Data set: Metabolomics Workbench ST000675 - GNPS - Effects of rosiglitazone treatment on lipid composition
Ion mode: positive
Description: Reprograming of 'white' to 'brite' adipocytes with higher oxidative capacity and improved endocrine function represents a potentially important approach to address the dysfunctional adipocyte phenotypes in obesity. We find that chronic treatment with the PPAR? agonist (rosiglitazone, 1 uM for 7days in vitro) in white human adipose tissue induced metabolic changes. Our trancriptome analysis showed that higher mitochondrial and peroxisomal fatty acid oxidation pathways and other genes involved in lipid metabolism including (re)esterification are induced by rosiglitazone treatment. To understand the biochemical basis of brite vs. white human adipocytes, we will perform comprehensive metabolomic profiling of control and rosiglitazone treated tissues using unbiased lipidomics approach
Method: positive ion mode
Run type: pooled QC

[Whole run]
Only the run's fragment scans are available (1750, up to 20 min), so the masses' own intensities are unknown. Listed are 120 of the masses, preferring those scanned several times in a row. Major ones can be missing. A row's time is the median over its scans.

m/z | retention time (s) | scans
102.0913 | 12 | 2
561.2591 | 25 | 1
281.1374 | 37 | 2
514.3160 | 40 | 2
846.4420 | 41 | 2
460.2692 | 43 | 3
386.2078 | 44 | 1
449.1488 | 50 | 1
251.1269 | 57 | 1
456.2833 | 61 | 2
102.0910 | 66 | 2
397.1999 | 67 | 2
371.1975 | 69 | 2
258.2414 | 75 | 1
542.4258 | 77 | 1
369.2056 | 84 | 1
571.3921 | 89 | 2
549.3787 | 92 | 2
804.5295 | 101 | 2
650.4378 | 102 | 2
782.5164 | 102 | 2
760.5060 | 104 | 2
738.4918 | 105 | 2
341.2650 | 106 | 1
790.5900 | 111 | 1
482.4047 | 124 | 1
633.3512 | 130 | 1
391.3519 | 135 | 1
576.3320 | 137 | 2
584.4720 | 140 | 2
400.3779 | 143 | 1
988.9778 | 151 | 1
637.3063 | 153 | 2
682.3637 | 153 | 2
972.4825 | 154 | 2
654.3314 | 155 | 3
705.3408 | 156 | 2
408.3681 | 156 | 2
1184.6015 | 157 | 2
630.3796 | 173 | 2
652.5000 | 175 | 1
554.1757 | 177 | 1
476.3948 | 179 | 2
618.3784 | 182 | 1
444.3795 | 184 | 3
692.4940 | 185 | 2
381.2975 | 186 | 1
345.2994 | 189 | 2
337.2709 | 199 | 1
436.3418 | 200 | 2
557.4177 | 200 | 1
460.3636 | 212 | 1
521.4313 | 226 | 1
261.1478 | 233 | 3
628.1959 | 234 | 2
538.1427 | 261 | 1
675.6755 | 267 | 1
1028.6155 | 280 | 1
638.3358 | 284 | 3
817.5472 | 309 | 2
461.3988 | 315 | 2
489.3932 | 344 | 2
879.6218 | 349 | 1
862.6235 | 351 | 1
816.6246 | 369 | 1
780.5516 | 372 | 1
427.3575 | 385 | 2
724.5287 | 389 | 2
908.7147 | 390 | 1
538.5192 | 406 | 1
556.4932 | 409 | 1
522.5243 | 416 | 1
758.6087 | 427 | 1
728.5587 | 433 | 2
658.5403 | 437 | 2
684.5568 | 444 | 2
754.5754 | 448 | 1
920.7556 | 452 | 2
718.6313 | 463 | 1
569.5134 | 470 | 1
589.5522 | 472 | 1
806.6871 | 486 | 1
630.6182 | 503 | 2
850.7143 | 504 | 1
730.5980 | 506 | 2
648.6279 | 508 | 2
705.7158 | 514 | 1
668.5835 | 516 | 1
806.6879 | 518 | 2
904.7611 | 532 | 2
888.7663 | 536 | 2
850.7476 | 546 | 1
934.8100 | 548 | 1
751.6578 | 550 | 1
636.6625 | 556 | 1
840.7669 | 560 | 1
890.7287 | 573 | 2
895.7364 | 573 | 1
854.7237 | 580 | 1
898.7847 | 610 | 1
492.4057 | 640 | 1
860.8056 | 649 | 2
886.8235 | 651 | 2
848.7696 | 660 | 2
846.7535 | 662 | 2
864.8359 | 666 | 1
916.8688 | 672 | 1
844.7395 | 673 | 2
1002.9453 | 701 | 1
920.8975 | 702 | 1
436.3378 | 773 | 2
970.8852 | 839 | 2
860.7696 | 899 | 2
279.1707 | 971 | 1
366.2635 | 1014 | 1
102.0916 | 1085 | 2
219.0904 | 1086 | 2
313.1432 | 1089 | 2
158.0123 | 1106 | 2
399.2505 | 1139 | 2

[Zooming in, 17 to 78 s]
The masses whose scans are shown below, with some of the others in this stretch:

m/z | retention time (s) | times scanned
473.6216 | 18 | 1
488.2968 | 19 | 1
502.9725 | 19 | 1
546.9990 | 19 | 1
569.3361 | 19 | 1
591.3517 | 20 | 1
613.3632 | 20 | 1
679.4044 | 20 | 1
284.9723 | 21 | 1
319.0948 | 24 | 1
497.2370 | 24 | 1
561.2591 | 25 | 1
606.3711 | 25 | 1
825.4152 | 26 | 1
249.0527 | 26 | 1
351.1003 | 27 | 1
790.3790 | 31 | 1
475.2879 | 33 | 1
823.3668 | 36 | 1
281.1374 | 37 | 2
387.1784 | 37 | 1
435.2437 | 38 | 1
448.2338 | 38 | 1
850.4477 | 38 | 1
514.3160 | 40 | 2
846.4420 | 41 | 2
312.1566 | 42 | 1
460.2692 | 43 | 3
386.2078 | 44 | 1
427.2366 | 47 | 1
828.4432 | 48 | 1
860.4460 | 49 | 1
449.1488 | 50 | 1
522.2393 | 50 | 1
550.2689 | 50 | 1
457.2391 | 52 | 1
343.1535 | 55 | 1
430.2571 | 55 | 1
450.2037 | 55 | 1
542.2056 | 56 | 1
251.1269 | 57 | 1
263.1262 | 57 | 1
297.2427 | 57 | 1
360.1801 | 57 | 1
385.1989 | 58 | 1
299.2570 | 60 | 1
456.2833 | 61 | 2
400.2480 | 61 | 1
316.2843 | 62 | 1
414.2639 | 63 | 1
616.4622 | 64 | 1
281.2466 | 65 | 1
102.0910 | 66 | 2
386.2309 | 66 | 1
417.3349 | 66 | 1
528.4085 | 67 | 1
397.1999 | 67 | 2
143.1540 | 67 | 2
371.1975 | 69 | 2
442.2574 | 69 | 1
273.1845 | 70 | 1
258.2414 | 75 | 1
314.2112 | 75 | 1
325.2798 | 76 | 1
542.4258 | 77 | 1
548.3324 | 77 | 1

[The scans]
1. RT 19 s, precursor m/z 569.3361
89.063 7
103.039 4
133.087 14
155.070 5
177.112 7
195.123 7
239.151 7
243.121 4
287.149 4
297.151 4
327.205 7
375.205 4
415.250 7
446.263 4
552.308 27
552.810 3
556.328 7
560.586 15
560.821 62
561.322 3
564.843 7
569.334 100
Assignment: Low-mass fragments fit 103.039 C4H7O3+.

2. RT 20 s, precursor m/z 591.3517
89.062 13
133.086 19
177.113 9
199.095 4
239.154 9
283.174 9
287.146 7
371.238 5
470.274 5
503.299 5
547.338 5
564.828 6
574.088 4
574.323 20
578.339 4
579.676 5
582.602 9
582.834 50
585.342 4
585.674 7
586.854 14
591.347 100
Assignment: Unassigned.

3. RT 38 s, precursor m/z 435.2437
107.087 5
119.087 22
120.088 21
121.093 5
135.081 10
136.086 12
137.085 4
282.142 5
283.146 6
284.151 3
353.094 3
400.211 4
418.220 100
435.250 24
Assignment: Precursor loses NH3 to 418.220. Low-mass fragments fit 135.081 C9H11O+.

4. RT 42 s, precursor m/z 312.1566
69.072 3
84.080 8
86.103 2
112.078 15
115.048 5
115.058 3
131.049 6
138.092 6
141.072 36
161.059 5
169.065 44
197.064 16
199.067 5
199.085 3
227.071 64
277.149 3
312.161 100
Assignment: Low-mass fragments fit 138.092 C8H12NO+, 84.080 C5H10N+.

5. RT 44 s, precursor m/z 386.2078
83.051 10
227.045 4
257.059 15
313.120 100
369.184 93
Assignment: Ion formula probably C19H33NO5P+.
Fragment ions:
  257.059 C11H14O5P+
  313.120 C15H22O5P+
  369.184 C19H30O5P+

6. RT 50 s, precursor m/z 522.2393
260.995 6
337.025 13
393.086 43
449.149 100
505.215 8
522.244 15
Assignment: No annotation.

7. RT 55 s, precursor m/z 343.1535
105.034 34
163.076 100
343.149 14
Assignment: [M+H]+ of C20H22O5; best candidate, uncertain: Di(propylene glycol) dibenzoate, CC(COCC(C)OC(=O)c1ccccc1)OC(=O)c1ccccc1.
Fragment ions:
  105.034 C7H5O+
  163.076 C10H11O2+
Possible structures for C20H22O5 [M+H]+ (probability):
  Di(propylene glycol) dibenzoate, CC(COCC(C)OC(=O)c1ccccc1)OC(=O)c1ccccc1, p=0.69
  2-(2-benzoyloxypropoxy)propyl benzoate, CC(COC(=O)c1ccccc1)OCC(C)OC(=O)c1ccccc1, p=0.09
  3-(3-benzoyloxypropoxy)propyl benzoate, O=C(OCCCOCCCOC(=O)c1ccccc1)c1ccccc1, p=0.08
  2-(1-benzoyloxypropan-2-yloxy)propyl benzoate, CC(COC(=O)c1ccccc1)OC(C)COC(=O)c1ccccc1, p=0.08
  none of these, p=0.06

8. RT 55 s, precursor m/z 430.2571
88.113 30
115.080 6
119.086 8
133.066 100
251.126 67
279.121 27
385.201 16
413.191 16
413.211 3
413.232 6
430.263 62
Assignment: Precursor loses C2H7N to 385.201. Low-mass fragments fit 119.086 C9H11+.

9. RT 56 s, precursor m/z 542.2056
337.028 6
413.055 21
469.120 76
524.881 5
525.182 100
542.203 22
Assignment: Precursor loses NH3 to 525.182. Tentative formulas, best first: C34H28N3O4+, score 0.12.

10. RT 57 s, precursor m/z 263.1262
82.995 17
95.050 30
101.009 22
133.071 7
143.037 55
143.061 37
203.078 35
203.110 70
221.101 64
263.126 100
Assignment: Low-mass fragments fit 143.061 C9H7N2+, 95.050 C6H7O+.

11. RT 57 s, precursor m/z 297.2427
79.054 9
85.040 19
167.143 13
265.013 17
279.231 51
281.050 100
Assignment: Low-mass fragments fit 85.040 C3H5N2O+, 79.054 C6H7+.

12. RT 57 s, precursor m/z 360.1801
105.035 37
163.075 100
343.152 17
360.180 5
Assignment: Comes out with scan 7, and the two masses fit one molecule, C20H22O5, as [M+H]+ there and [M+NH4]+ here. [M+NH4]+ of C20H22O5; a weak lead is Di(propylene glycol) dibenzoate, CC(COCC(C)OC(=O)c1ccccc1)OC(=O)c1ccccc1 or something close to it.
Fragment ions:
  105.035 C7H5O+
  163.075 C10H11O2+
  360.180 precursor
Possible structures for C20H22O5 [M+NH4]+ (probability):
  Di(propylene glycol) dibenzoate, CC(COCC(C)OC(=O)c1ccccc1)OC(=O)c1ccccc1, p=0.40
  3-(3-benzoyloxypropoxy)propyl benzoate, O=C(OCCCOCCCOC(=O)c1ccccc1)c1ccccc1, p=0.08
  2-(2-benzoyloxypropoxy)propyl benzoate, CC(COC(=O)c1ccccc1)OCC(C)OC(=O)c1ccccc1, p=0.04
  2-(1-benzoyloxypropan-2-yloxy)propyl benzoate, CC(COC(=O)c1ccccc1)OC(C)COC(=O)c1ccccc1, p=0.03
  none of these, p=0.45

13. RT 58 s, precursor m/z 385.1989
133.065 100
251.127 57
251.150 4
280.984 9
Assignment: Ion C23H29O5+, likely [M+H]+ of C23H28O5; structure open.
Fragment ions:
  133.065 C9H9O+
  251.127 C14H19O4+

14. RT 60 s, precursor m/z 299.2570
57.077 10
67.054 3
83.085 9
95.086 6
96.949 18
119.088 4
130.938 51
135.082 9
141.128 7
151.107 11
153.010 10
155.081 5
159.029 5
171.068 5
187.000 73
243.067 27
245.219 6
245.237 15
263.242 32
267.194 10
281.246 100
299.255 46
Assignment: The ion is C18H35O3+. This scan alone may not settle the call.

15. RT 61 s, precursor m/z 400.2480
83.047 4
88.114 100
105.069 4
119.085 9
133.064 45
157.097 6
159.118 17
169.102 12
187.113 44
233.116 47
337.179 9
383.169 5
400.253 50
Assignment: Low-mass fragments fit 169.102 C13H13+, 159.118 C12H15+, 119.085 C9H11+.

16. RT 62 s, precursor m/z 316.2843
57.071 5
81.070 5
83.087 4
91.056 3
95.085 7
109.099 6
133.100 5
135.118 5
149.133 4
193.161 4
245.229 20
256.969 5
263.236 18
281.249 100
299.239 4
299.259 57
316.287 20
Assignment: Ion formula probably C18H38NO3+. Another ion of the same compound would help confirm this.
Fragment ions:
  81.070 C6H9+
  263.236 C18H31O+
  281.249 C18H33O2+
  299.259 C18H35O3+
  316.287 precursor

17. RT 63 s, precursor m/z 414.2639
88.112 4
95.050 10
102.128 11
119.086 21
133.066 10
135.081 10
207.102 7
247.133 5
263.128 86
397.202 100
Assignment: Low-mass fragments fit 135.081 C9H11O+, 119.086 C9H11+, 102.128 C6H16N+, 95.050 C6H7O+.

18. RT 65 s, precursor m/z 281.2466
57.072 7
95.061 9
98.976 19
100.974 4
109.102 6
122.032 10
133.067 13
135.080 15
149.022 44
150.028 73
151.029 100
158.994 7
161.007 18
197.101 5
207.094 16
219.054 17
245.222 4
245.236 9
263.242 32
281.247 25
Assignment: Ion formula probably C18H33O2+. The call may need more than this one scan. Some main peaks are unassigned, so the spectrum may be mixed.

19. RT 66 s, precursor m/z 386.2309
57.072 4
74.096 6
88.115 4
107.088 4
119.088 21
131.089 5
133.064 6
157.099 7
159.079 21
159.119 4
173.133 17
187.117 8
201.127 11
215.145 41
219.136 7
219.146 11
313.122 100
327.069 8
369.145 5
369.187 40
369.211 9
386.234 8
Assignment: Low-mass fragments fit 173.133 C13H17+, 74.096 C4H12N+.

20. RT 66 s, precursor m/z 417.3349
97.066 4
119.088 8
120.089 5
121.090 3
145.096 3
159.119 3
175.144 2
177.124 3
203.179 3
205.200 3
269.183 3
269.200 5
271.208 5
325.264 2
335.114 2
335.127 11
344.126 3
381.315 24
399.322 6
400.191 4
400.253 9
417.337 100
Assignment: Ion C27H45O3+, likely [M+H]+ of C27H44O3; structure open.

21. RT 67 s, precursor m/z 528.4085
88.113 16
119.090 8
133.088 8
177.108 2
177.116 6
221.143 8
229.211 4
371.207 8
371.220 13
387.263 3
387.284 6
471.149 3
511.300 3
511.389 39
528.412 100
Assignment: Ion formula probably C26H58NO9+. The call may need more than this one scan.

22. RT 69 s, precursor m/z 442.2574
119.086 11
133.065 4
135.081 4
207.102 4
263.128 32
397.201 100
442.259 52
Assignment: Precursor loses C2H7N to 397.201. Tentative formulas, best first: C26H36NO5+, score 0.51. If C26H36NO5+: fragment formulas: 397.201 C24H29O5+, 263.128 C15H19O4+, 135.081 C9H11O+, 119.086 C9H11+.

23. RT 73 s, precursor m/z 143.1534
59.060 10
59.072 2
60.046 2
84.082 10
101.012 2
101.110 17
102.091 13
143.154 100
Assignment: Ion C8H19N2+, likely [M+H]+ of C8H18N2; structure open.

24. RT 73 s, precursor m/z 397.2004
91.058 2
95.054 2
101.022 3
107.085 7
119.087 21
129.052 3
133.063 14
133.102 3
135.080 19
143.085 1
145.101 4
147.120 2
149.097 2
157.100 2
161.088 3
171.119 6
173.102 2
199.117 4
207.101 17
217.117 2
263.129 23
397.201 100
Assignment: The ion is C24H29O5+. This scan alone may not settle the call.

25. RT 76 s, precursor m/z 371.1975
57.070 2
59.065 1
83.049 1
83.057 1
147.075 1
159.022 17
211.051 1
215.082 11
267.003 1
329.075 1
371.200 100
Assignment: Low-mass fragments fit 57.070 C4H9+. Tentative formulas, best first: C21H27N2O4+, score 0.37.

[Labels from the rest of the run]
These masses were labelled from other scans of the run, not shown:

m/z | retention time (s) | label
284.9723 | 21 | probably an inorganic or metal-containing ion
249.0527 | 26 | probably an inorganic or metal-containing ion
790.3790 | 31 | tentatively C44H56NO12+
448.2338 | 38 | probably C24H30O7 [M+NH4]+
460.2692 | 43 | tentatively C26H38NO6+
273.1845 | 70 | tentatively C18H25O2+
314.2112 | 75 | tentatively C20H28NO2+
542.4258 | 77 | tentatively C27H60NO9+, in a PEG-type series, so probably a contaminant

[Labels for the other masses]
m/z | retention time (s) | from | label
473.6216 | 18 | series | likely a PEG-type polymer or detergent, in a series 44.026 Da apart in neutral mass
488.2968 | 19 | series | likely a PEG-type polymer or detergent, in a series 44.026 Da apart in neutral mass
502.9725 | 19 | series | likely a PEG-type polymer or detergent, in a series 44.026 Da apart in neutral mass
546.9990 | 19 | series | likely a PEG-type polymer or detergent, in a series 44.026 Da apart in neutral mass
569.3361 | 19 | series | likely a PEG-type polymer or detergent, in a series 44.026 Da apart in neutral mass
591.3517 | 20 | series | likely a PEG-type polymer or detergent, in a series 44.026 Da apart in neutral mass
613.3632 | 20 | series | likely a PEG-type polymer or detergent, in a series 44.026 Da apart in neutral mass
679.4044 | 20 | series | likely a PEG-type polymer or detergent, in a series 44.026 Da apart in neutral mass
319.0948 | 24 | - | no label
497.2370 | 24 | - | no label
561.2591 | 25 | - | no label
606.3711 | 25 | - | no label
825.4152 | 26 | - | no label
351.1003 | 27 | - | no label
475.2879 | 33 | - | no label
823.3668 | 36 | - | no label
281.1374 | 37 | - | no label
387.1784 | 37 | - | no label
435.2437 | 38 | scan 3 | no label
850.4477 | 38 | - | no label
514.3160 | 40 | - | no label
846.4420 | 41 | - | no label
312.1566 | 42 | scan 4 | no label
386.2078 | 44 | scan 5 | tentatively C19H33NO5P+
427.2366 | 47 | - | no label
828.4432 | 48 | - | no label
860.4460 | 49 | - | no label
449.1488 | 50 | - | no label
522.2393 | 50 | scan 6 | no label
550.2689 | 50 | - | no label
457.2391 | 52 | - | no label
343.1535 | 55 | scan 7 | tentatively Di(propylene glycol) dibenzoate, C20H22O5 [M+H]+, usually a lab contaminant
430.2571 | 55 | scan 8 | no label
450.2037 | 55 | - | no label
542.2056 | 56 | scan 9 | no label
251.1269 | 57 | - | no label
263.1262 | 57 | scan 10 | no label
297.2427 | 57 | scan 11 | no label
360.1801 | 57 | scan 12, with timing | probably [M+NH4]+ of the molecule that gives 343.1535 (tentatively Di(propylene glycol) dibenzoate), usually a lab contaminant
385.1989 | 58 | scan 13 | probably C23H28O5 [M+H]+
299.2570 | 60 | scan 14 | probably C18H35O3+
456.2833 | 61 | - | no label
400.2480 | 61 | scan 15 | no label
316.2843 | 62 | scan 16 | tentatively C18H38NO3+
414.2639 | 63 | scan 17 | no label
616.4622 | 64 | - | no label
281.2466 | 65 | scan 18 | tentatively C18H33O2+ (the spectrum may be mixed)
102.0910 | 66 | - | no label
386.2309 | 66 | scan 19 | no label
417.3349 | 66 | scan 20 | probably C27H44O3 [M+H]+
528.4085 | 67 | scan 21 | tentatively C26H58NO9+
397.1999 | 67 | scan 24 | probably C24H29O5+
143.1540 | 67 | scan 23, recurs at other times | probably C8H18N2 [M+H]+ (perhaps background, or a peak's tail)
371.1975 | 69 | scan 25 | no label
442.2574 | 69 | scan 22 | no label
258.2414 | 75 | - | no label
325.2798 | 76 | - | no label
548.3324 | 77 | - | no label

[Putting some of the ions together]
- At 55 s, 2 masses probably come from one molecule, tentatively Di(propylene glycol) dibenzoate (C20H22O5), usually a lab contaminant: 343.1535 [M+H]+ and 360.1801 [M+NH4]+.